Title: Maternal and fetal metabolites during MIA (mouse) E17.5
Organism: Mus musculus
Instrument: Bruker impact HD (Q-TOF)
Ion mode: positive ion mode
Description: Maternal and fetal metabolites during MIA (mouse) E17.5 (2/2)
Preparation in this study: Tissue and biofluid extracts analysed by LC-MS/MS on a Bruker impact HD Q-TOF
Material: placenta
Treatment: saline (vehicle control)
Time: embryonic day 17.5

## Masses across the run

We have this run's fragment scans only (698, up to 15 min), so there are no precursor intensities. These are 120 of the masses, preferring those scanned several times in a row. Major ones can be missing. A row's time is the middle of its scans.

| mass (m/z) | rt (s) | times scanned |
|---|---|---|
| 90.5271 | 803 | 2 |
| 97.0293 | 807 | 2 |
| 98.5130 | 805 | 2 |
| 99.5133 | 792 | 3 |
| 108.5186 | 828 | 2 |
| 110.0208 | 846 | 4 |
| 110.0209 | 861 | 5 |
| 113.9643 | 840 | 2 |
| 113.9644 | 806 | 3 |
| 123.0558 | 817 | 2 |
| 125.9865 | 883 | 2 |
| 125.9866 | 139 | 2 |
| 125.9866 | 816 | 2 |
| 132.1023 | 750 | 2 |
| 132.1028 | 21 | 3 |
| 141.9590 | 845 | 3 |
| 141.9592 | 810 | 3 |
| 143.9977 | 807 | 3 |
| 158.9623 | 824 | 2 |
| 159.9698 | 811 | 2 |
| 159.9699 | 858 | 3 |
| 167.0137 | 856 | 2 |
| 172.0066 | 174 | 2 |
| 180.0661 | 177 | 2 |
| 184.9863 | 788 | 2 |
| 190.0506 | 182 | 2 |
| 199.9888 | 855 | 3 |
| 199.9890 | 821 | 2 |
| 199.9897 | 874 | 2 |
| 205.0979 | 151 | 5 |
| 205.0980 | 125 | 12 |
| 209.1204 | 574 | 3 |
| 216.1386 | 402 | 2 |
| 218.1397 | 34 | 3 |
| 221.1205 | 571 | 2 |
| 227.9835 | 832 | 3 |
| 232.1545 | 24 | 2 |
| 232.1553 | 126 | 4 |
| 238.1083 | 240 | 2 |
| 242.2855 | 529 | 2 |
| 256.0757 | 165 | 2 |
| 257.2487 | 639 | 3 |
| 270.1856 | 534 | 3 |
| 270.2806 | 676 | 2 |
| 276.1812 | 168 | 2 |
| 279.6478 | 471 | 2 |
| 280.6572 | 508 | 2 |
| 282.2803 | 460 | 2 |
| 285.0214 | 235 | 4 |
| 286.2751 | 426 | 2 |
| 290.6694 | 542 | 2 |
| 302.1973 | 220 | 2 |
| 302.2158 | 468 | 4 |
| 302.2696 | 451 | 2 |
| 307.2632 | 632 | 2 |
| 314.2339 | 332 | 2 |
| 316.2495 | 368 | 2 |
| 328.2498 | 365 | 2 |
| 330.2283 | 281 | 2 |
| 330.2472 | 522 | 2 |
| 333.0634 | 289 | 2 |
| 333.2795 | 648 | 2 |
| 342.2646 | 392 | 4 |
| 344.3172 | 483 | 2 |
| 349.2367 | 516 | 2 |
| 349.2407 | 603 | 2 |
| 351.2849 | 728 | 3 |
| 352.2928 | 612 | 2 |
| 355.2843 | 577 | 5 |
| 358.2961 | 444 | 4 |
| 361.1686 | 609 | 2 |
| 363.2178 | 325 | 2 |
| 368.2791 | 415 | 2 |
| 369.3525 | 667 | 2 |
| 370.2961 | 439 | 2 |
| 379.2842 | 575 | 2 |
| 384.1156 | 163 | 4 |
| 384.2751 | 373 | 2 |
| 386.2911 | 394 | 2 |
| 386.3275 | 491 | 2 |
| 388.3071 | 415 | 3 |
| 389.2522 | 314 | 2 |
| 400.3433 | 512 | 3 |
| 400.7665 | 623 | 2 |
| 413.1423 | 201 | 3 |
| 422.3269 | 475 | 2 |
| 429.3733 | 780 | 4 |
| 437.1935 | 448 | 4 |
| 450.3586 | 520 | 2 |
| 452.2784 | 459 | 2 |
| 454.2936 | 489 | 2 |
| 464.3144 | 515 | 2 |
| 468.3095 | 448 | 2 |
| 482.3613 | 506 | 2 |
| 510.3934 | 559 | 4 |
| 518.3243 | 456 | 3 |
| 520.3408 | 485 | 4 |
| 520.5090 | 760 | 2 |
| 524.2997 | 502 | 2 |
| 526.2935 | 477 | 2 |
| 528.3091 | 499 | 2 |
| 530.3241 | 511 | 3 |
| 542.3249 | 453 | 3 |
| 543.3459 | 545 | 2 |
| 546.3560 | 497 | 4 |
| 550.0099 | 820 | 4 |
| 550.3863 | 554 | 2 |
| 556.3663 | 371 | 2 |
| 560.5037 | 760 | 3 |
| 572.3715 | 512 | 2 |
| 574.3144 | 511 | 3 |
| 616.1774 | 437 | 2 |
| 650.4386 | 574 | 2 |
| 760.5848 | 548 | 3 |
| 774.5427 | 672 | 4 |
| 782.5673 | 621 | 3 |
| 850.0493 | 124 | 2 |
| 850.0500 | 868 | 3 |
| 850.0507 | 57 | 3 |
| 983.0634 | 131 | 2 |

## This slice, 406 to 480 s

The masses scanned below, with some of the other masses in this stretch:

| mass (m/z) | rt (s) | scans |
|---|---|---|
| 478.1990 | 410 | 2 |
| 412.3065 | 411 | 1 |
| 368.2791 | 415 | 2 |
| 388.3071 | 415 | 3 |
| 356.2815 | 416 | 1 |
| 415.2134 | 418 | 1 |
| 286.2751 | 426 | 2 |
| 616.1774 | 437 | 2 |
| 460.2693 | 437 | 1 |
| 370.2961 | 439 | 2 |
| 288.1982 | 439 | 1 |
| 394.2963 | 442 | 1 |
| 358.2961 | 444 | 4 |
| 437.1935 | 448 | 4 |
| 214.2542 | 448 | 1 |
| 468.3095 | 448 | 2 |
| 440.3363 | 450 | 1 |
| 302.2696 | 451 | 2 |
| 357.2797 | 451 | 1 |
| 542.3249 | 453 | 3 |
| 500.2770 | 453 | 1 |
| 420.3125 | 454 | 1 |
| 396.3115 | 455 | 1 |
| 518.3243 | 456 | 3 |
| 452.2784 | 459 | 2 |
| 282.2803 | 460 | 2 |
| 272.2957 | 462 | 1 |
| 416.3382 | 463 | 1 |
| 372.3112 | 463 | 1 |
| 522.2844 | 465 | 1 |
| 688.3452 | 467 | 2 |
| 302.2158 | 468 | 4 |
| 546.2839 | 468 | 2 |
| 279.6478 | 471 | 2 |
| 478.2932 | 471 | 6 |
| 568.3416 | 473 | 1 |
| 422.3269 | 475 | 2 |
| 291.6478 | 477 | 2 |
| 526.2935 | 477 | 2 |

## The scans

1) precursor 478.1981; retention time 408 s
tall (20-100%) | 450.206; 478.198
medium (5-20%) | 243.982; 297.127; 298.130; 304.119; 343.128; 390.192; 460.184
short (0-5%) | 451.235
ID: Fragments: 450.206 C25H28N3O5+, 304.119 C16H18NO5+, 298.130 C14H20NO6+. Ion formula probably C26H28N3O6+.

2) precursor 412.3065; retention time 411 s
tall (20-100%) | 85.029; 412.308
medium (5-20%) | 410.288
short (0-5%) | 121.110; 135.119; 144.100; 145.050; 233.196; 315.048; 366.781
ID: Fragments: 145.050 C6H9O4+, 85.029 C4H5O2+. Ion formula C23H42NO5+; adduct and structure open. (p = 0.92) Likely class: Fatty Acyls.

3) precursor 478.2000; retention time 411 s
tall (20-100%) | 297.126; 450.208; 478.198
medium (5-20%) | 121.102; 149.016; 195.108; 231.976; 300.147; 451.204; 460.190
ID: Losses from the precursor: H2O to 460.190. Ion formula probably C26H28N3O6+. A better scan would help confirm this.

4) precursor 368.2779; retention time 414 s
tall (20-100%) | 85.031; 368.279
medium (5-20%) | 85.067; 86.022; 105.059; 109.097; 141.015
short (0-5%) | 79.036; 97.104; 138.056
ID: Small ions: 138.056 C7H8NO2+. Formula: undetermined. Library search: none.

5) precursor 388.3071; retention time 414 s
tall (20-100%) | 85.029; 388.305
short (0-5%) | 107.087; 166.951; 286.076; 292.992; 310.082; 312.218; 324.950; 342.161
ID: Small ions: 85.029 C4H5O2+. Formula: undetermined. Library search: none.

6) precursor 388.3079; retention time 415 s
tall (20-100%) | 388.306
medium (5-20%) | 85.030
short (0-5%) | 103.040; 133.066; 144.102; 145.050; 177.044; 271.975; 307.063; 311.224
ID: Fragments: 311.224 C18H31O4+, 145.050 C6H9O4+, 85.030 C4H5O2+. Lipid: CAR 14:0;O (C21H41NO5, [M+H]+).

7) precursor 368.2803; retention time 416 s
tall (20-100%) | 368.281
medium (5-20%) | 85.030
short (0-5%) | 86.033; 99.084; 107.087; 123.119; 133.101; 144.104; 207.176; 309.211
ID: Ion formula probably C21H38NO4+. This spectrum alone may not be enough to confirm it. (p = 0.58)

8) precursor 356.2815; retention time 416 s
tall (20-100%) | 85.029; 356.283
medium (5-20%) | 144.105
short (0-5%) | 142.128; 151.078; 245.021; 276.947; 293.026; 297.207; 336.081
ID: Small ions: 85.029 C4H5O2+. Formula: undetermined. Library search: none.

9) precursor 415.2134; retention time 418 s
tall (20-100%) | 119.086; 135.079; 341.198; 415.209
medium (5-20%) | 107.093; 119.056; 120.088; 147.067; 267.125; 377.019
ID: Ion formula probably C24H31O6+. (p = 0.52)

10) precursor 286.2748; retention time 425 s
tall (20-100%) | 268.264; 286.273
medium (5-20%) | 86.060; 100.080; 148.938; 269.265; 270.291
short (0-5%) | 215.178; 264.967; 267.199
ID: Losses from the precursor: H2O to 268.264. Ranked ion formulas (unconfirmed): C17H36NO2+, score 0.88. The first would be C17H35NO2 as [M+H]+. If C17H36NO2+: fragments: 268.264 C17H34NO+, 86.060 C4H8NO+. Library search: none.

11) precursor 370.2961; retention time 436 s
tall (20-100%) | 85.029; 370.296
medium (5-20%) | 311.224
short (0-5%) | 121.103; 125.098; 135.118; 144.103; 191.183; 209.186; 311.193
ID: CAR 14:1, C21H39NO4, [M+H]+; acylcarnitine by its class-specific fragments. Double-bond position and branching are not determined.

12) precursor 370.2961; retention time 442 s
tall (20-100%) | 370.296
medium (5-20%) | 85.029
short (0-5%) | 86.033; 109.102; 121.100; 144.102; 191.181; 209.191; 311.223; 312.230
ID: Assigned product ions: 311.223 C18H31O4+, 85.029 C4H5O2+. CAR 14:1, C21H39NO4, [M+H]+; acylcarnitine by its class-specific fragments. Double-bond position and branching are not determined.

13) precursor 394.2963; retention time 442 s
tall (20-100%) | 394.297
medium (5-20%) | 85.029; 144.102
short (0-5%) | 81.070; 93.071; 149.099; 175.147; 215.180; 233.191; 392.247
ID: Fragment formulas: 144.102 C7H14NO2+, 93.071 C7H9+, 85.029 C4H5O2+. Ion formula probably C23H40NO4+. (p = 0.89)

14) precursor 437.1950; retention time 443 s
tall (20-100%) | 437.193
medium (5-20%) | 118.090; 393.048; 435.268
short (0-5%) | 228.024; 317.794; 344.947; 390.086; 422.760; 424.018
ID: Ion formula probably C24H30NaO6+. A better scan would help confirm this.

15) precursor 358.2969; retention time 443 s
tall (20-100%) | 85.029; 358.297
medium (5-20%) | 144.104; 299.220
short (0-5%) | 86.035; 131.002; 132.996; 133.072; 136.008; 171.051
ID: Ion formula probably C20H40NO4+. A better scan would help confirm this. (p = 0.79)

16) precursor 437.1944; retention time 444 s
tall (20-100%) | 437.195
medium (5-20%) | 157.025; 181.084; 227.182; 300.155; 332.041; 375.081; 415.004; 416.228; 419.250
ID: Ion formula probably C24H30NaO6+.

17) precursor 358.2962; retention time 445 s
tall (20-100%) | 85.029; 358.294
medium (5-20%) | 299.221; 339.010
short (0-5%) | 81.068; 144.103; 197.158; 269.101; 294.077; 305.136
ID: Assigned ions: 144.103 C7H14NO2+, 85.029 C4H5O2+. Lipid: CAR 13:0 (C20H39NO4, [M+H]+).

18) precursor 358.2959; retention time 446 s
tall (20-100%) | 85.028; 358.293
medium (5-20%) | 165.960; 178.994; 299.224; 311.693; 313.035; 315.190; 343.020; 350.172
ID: Losses from the precursor: C3H9N to 299.224. Small ions: 85.028 C4H5O2+. Ranked ion formulas (unconfirmed): C20H40NO4+, score 0.10. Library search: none.

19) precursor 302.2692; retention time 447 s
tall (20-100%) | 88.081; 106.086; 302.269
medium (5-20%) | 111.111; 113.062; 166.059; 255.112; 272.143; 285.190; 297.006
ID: Ion formula probably C17H36NO3+.

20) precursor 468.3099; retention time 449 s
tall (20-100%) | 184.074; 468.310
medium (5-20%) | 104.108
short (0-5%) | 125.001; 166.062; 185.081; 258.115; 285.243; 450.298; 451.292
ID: LPC 14:0, C22H46NO7P, [M+H]+; lysophosphatidylcholine by its class-specific fragments.

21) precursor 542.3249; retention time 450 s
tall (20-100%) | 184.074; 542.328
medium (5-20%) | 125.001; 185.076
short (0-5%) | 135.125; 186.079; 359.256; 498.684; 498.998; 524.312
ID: Ion formula probably C28H49NO7P+. A better scan would help confirm this. (p = 0.88)

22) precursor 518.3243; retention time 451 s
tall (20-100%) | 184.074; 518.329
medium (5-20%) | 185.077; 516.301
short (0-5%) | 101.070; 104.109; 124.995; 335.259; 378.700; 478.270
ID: LPC 18:3, C26H48NO7P, [M+H]+; lysophosphatidylcholine by its class-specific fragments.

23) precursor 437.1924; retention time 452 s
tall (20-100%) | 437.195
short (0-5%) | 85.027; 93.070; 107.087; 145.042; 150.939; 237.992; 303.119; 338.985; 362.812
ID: Ion formula probably C24H30NaO6+. A better scan would help confirm this.

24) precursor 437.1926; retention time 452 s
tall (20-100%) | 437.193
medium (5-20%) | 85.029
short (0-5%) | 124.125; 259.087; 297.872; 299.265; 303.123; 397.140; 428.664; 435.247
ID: Ion formula probably C24H30NaO6+. A better scan would help confirm this.

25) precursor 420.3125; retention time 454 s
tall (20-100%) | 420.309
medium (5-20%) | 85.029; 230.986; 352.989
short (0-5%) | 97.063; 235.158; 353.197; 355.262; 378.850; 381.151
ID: Small ions: 85.029 C4H5O2+. Formula: undetermined. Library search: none.

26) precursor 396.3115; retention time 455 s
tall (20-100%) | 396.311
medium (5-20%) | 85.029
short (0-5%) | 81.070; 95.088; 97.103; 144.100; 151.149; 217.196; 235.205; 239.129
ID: Assigned product ions: 239.129 C13H19O4+, 151.149 C11H19+, 85.029 C4H5O2+. Ion formula C23H42NO4+; adduct and structure open. (p = 1.00) Likely class: Fatty Acyls.

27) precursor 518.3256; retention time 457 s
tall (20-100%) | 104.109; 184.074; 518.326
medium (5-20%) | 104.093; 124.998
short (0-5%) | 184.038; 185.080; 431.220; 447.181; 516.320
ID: Likely formula C26H48NO7P ([M+H]+, ion C26H49NO7P+). (p = 0.79) Likely class: Glycerophospholipids. A better scan would help confirm this.

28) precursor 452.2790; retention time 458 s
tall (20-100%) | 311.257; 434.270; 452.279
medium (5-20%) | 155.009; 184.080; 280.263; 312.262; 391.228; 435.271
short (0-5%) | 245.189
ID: Fragments are those of a lysophosphatidylethanolamine. Mass fits LPE 16:1, C21H42NO7P, as [M+H]+.

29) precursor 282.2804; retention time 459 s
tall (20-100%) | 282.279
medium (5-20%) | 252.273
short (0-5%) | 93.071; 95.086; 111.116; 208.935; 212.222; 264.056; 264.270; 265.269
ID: Losses from the precursor: H2O to 264.270. Peaks explained: 264.270 C18H34N+, 95.086 C7H11+, 93.071 C7H9+. Ion formula C18H36NO+; adduct and structure open.

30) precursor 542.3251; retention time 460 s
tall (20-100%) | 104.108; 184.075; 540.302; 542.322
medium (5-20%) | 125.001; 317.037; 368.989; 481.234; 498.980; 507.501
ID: Assigned ions: 125.001 C2H6O4P+, 104.108 C5H14NO+. Fragments are those of a lysophosphatidylcholine. Mass fits LPC 20:5, C28H48NO7P, as [M+H]+.

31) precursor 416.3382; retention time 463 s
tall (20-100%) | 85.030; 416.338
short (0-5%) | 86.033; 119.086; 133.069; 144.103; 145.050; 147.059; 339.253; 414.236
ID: [M+H]+ of CAR 16:0;O, C23H45NO5 (rule-based lipid annotation).

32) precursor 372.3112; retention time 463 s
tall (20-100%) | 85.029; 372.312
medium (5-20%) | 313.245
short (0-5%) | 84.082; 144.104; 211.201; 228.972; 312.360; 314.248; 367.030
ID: Peaks explained: 85.029 C4H5O2+, 84.082 C5H10N+. Ion formula C21H42NO4+; adduct and structure open. (p = 1.00) Likely class: Fatty Acyls.

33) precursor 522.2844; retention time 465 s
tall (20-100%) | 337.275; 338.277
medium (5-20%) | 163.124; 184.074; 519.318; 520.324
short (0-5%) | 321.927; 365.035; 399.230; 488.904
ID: Fragments: 399.230 C21H36O5P+, 337.275 C21H37O3+, 184.074 C5H15NO4P+. Ion formula probably C24H45NO9P+. (p = 0.88)

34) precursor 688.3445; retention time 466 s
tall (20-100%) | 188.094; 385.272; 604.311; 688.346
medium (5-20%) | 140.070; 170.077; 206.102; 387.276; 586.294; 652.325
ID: Losses from the precursor: 2 H2O to 652.325. Ion formula probably C33H55NO12P+. A better scan would help confirm this.

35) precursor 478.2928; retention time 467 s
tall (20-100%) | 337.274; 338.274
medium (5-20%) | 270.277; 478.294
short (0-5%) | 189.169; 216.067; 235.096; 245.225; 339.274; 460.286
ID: Level 3: LPE 18:2 | C23H44NO7P | [M+H]+.

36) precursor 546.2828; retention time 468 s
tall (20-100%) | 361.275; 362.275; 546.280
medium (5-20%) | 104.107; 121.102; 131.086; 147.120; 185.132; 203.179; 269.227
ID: Assigned ions: 361.275 C23H37O3+, 269.227 C20H29+, 131.086 C10H11+, 121.102 C9H13+. Ion formula probably C26H45NO9P+. (p = 0.84) Likely class: Glycerophospholipids.

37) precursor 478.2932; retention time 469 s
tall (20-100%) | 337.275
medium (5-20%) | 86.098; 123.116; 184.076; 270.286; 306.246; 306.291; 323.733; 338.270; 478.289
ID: Peaks explained: 337.275 C21H37O3+, 184.076 C12H10NO+. Ion formula C23H45NO7P+; adduct and structure open. (p = 0.99)

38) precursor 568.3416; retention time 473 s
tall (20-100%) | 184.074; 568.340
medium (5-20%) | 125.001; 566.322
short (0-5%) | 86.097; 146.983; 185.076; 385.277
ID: Assigned ions: 184.074 C5H15NO4P+, 125.001 C2H6O4P+. Ion formula C30H51NO7P+; adduct and structure open. (p = 0.99)

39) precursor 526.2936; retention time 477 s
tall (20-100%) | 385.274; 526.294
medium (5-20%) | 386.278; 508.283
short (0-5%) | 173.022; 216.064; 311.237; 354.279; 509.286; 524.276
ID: Fragments are those of a lysophosphatidylethanolamine. Mass fits LPE 22:6, C27H44NO7P, as [M+H]+.

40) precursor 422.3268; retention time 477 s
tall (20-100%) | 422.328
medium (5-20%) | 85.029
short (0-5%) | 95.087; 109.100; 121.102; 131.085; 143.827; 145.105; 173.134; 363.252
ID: Fragments: 173.134 C13H17+, 121.102 C9H13+, 95.087 C7H11+, 85.029 C4H5O2+. Ion formula C25H44NO4+; adduct and structure open. (p = 0.98) Likely class: Fatty Acyls.

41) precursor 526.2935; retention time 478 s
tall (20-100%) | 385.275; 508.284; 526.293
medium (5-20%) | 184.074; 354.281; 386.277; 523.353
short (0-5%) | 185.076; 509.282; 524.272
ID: Fragment formulas: 508.284 C27H43NO6P+, 354.281 C24H36NO+, 184.074 C5H15NO4P+. Ion formula C27H45NO7P+; adduct and structure open. (p = 1.00) Likely class: Glycerophospholipids.

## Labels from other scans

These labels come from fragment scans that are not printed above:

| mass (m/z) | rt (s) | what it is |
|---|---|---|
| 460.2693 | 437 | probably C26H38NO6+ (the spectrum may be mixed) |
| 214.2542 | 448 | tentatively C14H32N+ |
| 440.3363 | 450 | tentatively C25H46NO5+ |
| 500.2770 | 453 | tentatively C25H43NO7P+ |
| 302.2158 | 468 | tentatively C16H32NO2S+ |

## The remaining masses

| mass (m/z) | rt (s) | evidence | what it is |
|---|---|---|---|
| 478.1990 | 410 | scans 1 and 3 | tentatively C26H28N3O6+ |
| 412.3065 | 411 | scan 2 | C23H42NO5+ |
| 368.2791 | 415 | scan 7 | tentatively C21H38NO4+ |
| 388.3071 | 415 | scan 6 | CAR 14:0;O, C21H41NO5 [M+H]+ |
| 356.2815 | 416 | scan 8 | unknown |
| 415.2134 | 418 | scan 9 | tentatively C24H31O6+ |
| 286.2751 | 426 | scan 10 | unknown |
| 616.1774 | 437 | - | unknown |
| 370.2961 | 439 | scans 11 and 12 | CAR 14:1, C21H39NO4 [M+H]+ |
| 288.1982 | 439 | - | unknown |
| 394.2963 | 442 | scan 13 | tentatively C23H40NO4+ |
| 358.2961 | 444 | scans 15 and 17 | CAR 13:0, C20H39NO4 [M+H]+ |
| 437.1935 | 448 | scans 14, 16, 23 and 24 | tentatively C24H30NaO6+ |
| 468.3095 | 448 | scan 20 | LPC 14:0, C22H46NO7P [M+H]+ |
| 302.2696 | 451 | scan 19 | tentatively C17H36NO3+ |
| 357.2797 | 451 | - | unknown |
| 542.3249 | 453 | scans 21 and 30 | LPC 20:5, C28H48NO7P [M+H]+ |
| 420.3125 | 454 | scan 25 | unknown |
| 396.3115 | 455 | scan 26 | C23H42NO4+ |
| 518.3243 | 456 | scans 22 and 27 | LPC 18:3, C26H48NO7P [M+H]+ |
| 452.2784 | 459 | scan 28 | LPE 16:1, C21H42NO7P [M+H]+ |
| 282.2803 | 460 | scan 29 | probably C18H36NO+ |
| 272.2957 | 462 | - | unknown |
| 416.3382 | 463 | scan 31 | CAR 16:0;O, C23H45NO5 [M+H]+ |
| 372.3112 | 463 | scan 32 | C21H42NO4+ |
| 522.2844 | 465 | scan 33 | tentatively C24H45NO9P+ |
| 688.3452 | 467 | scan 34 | tentatively C33H55NO12P+ |
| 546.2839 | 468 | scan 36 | tentatively C26H45NO9P+ |
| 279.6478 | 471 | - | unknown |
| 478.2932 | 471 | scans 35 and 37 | LPE 18:2, C23H44NO7P [M+H]+ |
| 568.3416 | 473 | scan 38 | C30H51NO7P+ |
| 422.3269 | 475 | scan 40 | C25H44NO4+ |
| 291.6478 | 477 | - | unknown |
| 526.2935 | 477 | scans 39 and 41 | LPE 22:6, C27H44NO7P [M+H]+ |